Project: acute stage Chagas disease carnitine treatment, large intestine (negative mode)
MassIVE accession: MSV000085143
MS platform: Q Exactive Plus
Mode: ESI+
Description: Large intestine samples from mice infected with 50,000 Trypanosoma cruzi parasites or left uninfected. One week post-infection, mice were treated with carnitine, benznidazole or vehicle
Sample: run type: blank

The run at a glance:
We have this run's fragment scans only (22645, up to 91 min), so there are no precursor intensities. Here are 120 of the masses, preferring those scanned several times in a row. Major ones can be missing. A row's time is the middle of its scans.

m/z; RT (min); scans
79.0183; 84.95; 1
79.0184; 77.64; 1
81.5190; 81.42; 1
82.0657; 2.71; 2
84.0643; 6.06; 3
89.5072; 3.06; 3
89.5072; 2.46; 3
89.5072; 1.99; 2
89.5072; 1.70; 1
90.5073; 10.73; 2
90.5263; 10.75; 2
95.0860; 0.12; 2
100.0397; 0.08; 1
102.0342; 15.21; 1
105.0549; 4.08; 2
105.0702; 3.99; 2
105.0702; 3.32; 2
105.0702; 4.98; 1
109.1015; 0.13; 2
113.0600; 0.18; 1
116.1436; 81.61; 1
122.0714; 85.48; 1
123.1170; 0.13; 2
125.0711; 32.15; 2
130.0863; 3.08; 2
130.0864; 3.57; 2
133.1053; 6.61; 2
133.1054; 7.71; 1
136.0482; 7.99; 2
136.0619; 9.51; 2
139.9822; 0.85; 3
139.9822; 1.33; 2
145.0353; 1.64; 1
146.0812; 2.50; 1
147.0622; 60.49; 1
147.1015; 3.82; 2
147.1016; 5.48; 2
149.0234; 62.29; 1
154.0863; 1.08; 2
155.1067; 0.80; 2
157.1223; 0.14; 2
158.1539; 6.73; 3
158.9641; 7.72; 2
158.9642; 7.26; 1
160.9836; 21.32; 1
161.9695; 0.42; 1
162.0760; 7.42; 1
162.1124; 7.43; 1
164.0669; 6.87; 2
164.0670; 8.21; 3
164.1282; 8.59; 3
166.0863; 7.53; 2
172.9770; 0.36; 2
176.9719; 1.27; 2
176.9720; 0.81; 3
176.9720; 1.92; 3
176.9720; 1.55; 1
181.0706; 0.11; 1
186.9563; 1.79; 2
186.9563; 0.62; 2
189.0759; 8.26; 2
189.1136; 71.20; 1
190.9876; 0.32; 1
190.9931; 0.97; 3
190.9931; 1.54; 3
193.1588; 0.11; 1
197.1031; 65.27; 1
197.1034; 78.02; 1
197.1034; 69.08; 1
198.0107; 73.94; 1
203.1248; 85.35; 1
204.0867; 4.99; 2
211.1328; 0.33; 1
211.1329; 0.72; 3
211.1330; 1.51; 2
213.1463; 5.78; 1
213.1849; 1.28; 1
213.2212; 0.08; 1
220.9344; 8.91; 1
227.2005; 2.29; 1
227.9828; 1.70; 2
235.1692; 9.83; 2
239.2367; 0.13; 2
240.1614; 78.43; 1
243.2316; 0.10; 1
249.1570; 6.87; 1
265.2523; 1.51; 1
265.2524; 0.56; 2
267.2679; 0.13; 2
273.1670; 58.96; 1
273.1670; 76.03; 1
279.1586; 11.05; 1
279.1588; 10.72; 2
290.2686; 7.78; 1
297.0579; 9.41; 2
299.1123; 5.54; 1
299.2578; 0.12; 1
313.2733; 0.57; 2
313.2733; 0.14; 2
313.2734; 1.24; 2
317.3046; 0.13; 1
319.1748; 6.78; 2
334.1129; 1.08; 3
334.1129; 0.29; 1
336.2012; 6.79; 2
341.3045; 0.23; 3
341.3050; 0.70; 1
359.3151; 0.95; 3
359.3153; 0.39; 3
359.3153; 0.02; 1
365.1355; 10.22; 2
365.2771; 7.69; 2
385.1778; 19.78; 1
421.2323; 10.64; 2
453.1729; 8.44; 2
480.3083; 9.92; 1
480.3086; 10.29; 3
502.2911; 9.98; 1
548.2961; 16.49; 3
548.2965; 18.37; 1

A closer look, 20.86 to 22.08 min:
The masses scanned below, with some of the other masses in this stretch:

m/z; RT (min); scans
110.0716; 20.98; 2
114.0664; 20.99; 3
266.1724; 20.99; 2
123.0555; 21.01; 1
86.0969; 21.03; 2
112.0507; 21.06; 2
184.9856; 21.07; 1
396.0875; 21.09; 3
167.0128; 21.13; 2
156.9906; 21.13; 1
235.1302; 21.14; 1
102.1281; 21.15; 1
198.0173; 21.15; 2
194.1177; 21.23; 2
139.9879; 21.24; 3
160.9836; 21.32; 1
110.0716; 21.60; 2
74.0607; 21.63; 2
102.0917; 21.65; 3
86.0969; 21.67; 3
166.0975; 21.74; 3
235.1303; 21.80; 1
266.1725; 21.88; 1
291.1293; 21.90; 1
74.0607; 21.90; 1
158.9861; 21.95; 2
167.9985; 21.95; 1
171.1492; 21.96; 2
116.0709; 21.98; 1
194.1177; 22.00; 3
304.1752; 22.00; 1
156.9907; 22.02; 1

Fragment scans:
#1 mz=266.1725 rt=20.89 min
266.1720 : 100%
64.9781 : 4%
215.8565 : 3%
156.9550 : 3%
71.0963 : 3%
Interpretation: Composition C13H25NNaO3+; not identified further. Another ion of the same compound would help confirm this.

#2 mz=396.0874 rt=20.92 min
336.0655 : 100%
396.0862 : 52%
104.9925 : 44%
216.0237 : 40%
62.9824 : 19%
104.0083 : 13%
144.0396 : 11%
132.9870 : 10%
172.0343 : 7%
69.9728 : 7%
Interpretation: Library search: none. No confident formula. Neutral losses: C2H4O2 to 336.0655, C6H12O6 to 216.0237.

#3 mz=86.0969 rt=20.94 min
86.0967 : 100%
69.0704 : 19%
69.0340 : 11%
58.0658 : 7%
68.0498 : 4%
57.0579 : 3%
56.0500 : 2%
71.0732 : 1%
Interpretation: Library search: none. No confident formula. Neutral losses: NH3 to 69.0704, C2H4 to 58.0658.

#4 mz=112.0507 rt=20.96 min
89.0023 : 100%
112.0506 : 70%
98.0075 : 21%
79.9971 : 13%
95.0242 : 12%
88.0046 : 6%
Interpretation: Tentative composition C4H6N3O+. Much of the strong signal is not assigned to this ion.

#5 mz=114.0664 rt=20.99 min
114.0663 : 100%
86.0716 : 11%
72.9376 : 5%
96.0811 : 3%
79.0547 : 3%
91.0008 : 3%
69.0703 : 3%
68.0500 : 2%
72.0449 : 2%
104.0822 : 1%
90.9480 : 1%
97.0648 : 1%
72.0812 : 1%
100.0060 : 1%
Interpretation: [M+H]+ of C4H7N3O; a weak lead is Creatinine, CN1CC(=O)NC1=N or something close to it.

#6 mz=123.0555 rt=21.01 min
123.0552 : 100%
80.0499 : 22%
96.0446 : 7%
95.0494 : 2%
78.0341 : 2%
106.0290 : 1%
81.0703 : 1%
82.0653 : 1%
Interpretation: [M+H]+ of C6H6N2O; probably Nicotinamide, NC(=O)c1cccnc1 or a near isomer.
Chance of each structure for C6H6N2O [M+H]+: 0.44 Nicotinamide, NC(=O)c1cccnc1; 0.56 other
Assigned peaks: 78.0341 = C5H4N+ (CH3NO lost); 80.0499 = C5H6N+ (HNCO lost); 96.0446 = C5H6NO+ (HCN lost); 106.0290 = C6H4NO+ (NH3 lost); 123.0552 = C6H7N2O+ (precursor)

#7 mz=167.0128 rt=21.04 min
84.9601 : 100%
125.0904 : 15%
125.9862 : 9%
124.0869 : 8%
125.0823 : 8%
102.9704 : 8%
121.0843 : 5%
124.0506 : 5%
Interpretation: Reads as inorganic or metal-containing ion.

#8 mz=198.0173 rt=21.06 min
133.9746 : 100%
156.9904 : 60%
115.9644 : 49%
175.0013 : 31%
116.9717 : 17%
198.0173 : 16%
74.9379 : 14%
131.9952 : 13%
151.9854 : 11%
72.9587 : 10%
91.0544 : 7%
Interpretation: Reads as inorganic or metal-containing ion.

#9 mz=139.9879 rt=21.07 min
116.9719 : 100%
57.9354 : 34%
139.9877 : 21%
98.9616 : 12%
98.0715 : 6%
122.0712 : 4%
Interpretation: Reads as inorganic or metal-containing ion.

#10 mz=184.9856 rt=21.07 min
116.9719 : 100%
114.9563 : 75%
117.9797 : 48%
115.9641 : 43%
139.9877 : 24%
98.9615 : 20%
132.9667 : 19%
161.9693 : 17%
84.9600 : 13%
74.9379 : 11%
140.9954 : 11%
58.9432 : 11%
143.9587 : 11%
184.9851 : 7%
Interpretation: Reads as inorganic or metal-containing ion.

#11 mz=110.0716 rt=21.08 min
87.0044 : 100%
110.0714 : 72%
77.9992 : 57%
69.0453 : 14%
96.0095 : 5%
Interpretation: Ion C5H8N3+, likely [M+H]+ of C5H7N3; structure open. Much of the strong signal is not assigned to this ion.

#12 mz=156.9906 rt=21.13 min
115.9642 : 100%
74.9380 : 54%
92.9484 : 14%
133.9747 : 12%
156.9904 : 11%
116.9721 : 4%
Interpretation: Reads as inorganic or metal-containing ion.

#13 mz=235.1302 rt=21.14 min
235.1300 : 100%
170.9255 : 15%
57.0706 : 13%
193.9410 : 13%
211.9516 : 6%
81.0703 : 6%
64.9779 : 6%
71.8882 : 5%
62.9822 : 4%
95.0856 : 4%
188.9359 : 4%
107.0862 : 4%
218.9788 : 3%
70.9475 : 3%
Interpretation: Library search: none. No confident formula. Small ions: 95.0856 C7H11+, 81.0703 C6H9+.

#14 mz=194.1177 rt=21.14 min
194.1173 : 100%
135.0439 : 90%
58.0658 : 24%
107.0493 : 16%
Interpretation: Tentatively (4-carboxyphenyl)methyl-trimethylazanium, C[N+](C)(C)Cc1ccc(C(=O)O)cc1 (C11H16NO2, [M]+).
Chance of each structure for C11H16NO2 [M]+: 0.58 (4-carboxyphenyl)methyl-trimethylazanium, C[N+](C)(C)Cc1ccc(C(=O)O)cc1; 0.06 (3-carboxyphenyl)methyl-trimethylazanium, C[N+](C)(C)Cc1cccc(C(=O)O)c1; 0.36 other
Assigned peaks: 58.0658 = C3H8N+; 107.0493 = C7H7O+ (C4H9NO lost); 135.0439 = C8H7O2+ (C3H9N lost); 194.1173 = C11H16NO2+ (precursor)

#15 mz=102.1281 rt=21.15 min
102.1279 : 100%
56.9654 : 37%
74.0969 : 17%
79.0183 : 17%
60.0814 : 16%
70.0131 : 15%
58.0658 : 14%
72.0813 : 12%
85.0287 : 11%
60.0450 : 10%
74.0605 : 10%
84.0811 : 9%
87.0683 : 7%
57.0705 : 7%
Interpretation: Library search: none. No confident formula. Neutral losses: C2H4 to 74.0969, C3H6 to 60.0814, C2H7N to 57.0705. Small ions: 74.0969 C4H12N+.

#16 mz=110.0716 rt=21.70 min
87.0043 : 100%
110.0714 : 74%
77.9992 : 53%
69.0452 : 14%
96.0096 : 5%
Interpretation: Ion C5H8N3+, likely [M+H]+ of C5H7N3; structure open. Much of the strong signal is not assigned to this ion.

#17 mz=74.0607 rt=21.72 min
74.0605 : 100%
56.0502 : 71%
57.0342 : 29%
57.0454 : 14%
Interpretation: Tentative composition C3H8NO+.
Chance of each structure for C3H7NO [M+H]+: 0.15 2-aminoprop-2-en-1-ol, C=C(N)CO; 0.11 N-Methylacetamide, CNC(C)=O; 0.09 Propanamide, CCC(N)=O; 0.08 3-aminoprop-2-en-1-ol, NC=CCO; 0.07 Aminoacetone, CC(=O)CN; 0.50 other
Assigned peaks: 56.0502 = C3H6N+ (H2O lost); 57.0342 = C3H5O+ (NH3 lost); 74.0605 = C3H8NO+ (precursor)

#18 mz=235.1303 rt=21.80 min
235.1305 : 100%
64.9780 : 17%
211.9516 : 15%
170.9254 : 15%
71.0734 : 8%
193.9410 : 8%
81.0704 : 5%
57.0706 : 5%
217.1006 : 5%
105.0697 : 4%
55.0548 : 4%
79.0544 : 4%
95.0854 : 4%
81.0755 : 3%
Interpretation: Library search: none. No confident formula. Small ions: 95.0854 C7H11+, 79.0544 C6H7+.

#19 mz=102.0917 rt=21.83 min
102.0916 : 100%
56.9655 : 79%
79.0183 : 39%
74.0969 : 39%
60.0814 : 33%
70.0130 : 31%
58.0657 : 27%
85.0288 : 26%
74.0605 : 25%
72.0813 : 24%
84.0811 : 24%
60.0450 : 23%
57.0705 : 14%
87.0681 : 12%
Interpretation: Tentative composition C5H12NO+.
Assigned peaks: 57.0705 = C4H9+ (CH3NO lost); 58.0657 = C3H8N+ (C2H4O lost); 60.0450 = C2H6NO+ (C3H6 lost); 60.0814 = C3H10N+ (C2H2O lost); 72.0813 = C4H10N+ (CH2O lost); 74.0605 = C3H8NO+ (C2H4 lost); 74.0969 = C4H12N+ (CO lost); 84.0811 = C5H10N+ (H2O lost); 102.0916 = C5H12NO+ (precursor)

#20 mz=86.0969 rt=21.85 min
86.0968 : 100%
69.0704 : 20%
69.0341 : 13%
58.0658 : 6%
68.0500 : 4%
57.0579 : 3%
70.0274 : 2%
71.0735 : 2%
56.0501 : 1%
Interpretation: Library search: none. No confident formula. Neutral losses: NH3 to 69.0704, C2H4 to 58.0658.

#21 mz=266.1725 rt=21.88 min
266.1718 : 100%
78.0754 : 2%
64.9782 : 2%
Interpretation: Composition C13H25NNaO3+; not identified further. Another ion of the same compound would help confirm this.

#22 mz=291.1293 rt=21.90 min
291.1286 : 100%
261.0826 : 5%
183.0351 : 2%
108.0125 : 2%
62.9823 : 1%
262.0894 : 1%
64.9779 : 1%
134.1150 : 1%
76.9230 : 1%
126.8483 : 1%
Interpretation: Likely Ethyltriphenylphosphonium, CC[P+](c1ccccc1)(c1ccccc1)c1ccccc1 (C20H20P, [M]+). Class: Benzene and substituted derivatives.
Chance of each structure for C20H20P [M]+: 0.86 Ethyltriphenylphosphonium, CC[P+](c1ccccc1)(c1ccccc1)c1ccccc1; 0.14 other
Assigned peaks: 108.0125 = C6H5P+•; 183.0351 = C12H8P+; 261.0826 = C18H14P+ (C2H6 lost); 291.1286 = C20H20P+ (precursor)

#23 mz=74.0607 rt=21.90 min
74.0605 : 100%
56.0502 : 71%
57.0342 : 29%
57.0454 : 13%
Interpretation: Tentative composition C3H8NO+.
Chance of each structure for C3H7NO [M+H]+: 0.15 2-aminoprop-2-en-1-ol, C=C(N)CO; 0.11 N-Methylacetamide, CNC(C)=O; 0.09 Propanamide, CCC(N)=O; 0.08 3-aminoprop-2-en-1-ol, NC=CCO; 0.07 Aminoacetone, CC(=O)CN; 0.50 other
Assigned peaks: 56.0502 = C3H6N+ (H2O lost); 57.0342 = C3H5O+ (NH3 lost); 74.0605 = C3H8NO+ (precursor)

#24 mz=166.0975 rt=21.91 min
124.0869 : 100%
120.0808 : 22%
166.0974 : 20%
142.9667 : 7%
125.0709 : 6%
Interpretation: Ion C8H12N3O+, likely [M+H]+ of C8H11N3O; structure open. Class: Organonitrogen compounds.
Assigned peaks: 124.0869 = C6H10N3+ (C2H2O lost); 125.0709 = C6H9N2O+ (C2H3N lost); 166.0974 = C8H12N3O+ (precursor)

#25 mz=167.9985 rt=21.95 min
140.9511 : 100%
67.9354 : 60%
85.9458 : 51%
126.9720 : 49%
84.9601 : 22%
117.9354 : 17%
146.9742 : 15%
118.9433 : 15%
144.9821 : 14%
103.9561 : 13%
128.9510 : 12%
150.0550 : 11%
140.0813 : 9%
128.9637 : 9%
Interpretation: Reads as inorganic or metal-containing ion.

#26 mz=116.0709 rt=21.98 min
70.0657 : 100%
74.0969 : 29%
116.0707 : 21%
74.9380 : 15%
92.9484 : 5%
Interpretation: Likely Proline, O=C(O)C1CCCN1 (C5H9NO2, [M+H]+). Class: Carboxylic acids and derivatives.
Chance of each structure for C5H9NO2 [M+H]+: 0.81 Proline, O=C(O)C1CCCN1; 0.03 2-(prop-1-enylamino)acetic acid, CC=CNCC(=O)O; 0.16 other
Assigned peaks: 70.0657 = C4H8N+ pyrrolinium (proline/pyrrolidine immonium); 116.0707 = C5H10NO2+ (precursor)

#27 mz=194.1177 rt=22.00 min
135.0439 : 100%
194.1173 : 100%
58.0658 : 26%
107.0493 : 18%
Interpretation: Tentatively (4-carboxyphenyl)methyl-trimethylazanium, C[N+](C)(C)Cc1ccc(C(=O)O)cc1 (C11H16NO2, [M]+).
Chance of each structure for C11H16NO2 [M]+: 0.58 (4-carboxyphenyl)methyl-trimethylazanium, C[N+](C)(C)Cc1ccc(C(=O)O)cc1; 0.06 (3-carboxyphenyl)methyl-trimethylazanium, C[N+](C)(C)Cc1cccc(C(=O)O)c1; 0.36 other
Assigned peaks: 58.0658 = C3H8N+; 107.0493 = C7H7O+ (C4H9NO lost); 135.0439 = C8H7O2+ (C3H9N lost); 194.1173 = C11H16NO2+ (precursor)

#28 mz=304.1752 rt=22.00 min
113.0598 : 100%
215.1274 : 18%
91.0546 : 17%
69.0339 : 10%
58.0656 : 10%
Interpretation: Likely C=C(C)C(=O)OCCOCCOCCOC(=O)C(=C)C (C14H22O6, [M+NH4]+). Class: Carboxylic acids and derivatives.
Chance of each structure for C14H22O6 [M+NH4]+: 0.74 C=C(C)C(=O)OCCOCCOCCOC(=O)C(=C)C; 0.26 other
Assigned peaks: 69.0339 = C4H5O+ (piece *C(=O)C(=C)C); 91.0546 = C7H7+; 113.0598 = C6H9O2+ (piece *CCOC(=O)C(=C)C); 215.1274 = C11H19O4+ (C3H7NO2 lost)

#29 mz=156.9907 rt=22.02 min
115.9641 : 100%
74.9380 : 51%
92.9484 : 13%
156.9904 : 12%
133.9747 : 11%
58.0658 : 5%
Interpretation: Reads as inorganic or metal-containing ion.

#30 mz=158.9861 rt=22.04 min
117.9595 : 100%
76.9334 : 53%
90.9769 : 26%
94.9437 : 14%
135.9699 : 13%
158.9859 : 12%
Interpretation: Reads as inorganic or metal-containing ion.

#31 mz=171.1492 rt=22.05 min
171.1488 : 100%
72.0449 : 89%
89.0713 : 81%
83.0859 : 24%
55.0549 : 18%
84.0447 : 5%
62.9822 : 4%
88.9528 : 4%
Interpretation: Ion C9H19N2O+, likely [M+H]+ of C9H18N2O; structure open.
Chance of each structure for C9H18N2O [M+H]+: 0.35 3-Cyclohexyl-1,1-dimethylurea, CN(C)C(=O)NC1CCCCC1; 0.65 other
Assigned peaks: 55.0549 = C4H7+; 72.0449 = C3H6NO+ (C6H13N lost); 83.0859 = C6H11+ (C3H8N2O lost); 84.0447 = C4H6NO+ (C5H13N lost); 89.0713 = C3H9N2O+ (C6H10 lost); 171.1488 = C9H19N2O+ (precursor)

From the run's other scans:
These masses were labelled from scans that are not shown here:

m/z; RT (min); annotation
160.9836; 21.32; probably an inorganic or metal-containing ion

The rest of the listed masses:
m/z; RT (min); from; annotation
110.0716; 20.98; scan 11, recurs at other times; probably C5H7N3 [M+H]+ (the spectrum may be mixed) (perhaps background, or a peak's tail)
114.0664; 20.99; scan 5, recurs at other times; tentatively Creatinine or an isomer, C4H7N3O [M+H]+ (perhaps background, or a peak's tail)
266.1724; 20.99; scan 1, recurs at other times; probably C13H25NNaO3+ (perhaps background, or a peak's tail)
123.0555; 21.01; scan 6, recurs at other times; likely Nicotinamide or an isomer, C6H6N2O [M+H]+ (perhaps background, or a peak's tail)
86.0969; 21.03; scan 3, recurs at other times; unknown (perhaps background, or a peak's tail)
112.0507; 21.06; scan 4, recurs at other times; tentatively C4H6N3O+ (the spectrum may be mixed) (perhaps background, or a peak's tail)
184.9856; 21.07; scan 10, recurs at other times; probably an inorganic or metal-containing ion (perhaps background, or a peak's tail)
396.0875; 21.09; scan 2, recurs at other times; unknown (perhaps background, or a peak's tail)
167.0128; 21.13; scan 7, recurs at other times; probably an inorganic or metal-containing ion (perhaps background, or a peak's tail)
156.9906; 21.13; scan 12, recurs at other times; probably an inorganic or metal-containing ion (perhaps background, or a peak's tail)
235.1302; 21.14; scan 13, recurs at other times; unknown (perhaps background, or a peak's tail)
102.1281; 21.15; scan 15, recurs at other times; unknown (perhaps background, or a peak's tail)
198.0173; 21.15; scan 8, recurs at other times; probably an inorganic or metal-containing ion (perhaps background, or a peak's tail)
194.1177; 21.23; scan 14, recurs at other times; tentatively (4-carboxyphenyl)methyl-trimethylazanium, C11H16NO2 [M]+, usually a lab contaminant (perhaps background, or a peak's tail)
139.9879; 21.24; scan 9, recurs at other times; probably an inorganic or metal-containing ion (perhaps background, or a peak's tail)
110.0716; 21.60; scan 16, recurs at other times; probably C5H7N3 [M+H]+ (the spectrum may be mixed) (perhaps background, or a peak's tail)
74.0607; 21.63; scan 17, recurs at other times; tentatively C3H8NO+ (perhaps background, or a peak's tail)
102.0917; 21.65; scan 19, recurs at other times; tentatively C5H12NO+ (perhaps background, or a peak's tail)
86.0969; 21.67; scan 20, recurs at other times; unknown (perhaps background, or a peak's tail)
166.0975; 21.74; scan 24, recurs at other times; probably C8H11N3O [M+H]+ (perhaps background, or a peak's tail)
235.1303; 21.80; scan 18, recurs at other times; unknown (perhaps background, or a peak's tail)
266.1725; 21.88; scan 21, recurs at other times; probably C13H25NNaO3+ (perhaps background, or a peak's tail)
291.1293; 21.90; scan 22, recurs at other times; likely Ethyltriphenylphosphonium, C20H20P [M]+, usually a lab contaminant (perhaps background, or a peak's tail)
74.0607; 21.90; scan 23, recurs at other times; tentatively C3H8NO+ (perhaps background, or a peak's tail)
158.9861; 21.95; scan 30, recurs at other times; probably an inorganic or metal-containing ion (perhaps background, or a peak's tail)
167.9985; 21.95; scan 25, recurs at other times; probably an inorganic or metal-containing ion (perhaps background, or a peak's tail)
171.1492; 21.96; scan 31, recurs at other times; probably C9H18N2O [M+H]+ (perhaps background, or a peak's tail)
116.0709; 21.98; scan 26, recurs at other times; likely Proline, C5H9NO2 [M+H]+ (perhaps background, or a peak's tail)
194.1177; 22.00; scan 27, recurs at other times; tentatively (4-carboxyphenyl)methyl-trimethylazanium, C11H16NO2 [M]+, usually a lab contaminant (perhaps background, or a peak's tail)
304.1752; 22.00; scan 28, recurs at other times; likely C=C(C)C(=O)OCCOCCOCCOC(=O)C(=C)C, C14H22O6 [M+NH4]+, usually a lab contaminant (perhaps background, or a peak's tail)
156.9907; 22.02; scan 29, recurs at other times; probably an inorganic or metal-containing ion (perhaps background, or a peak's tail)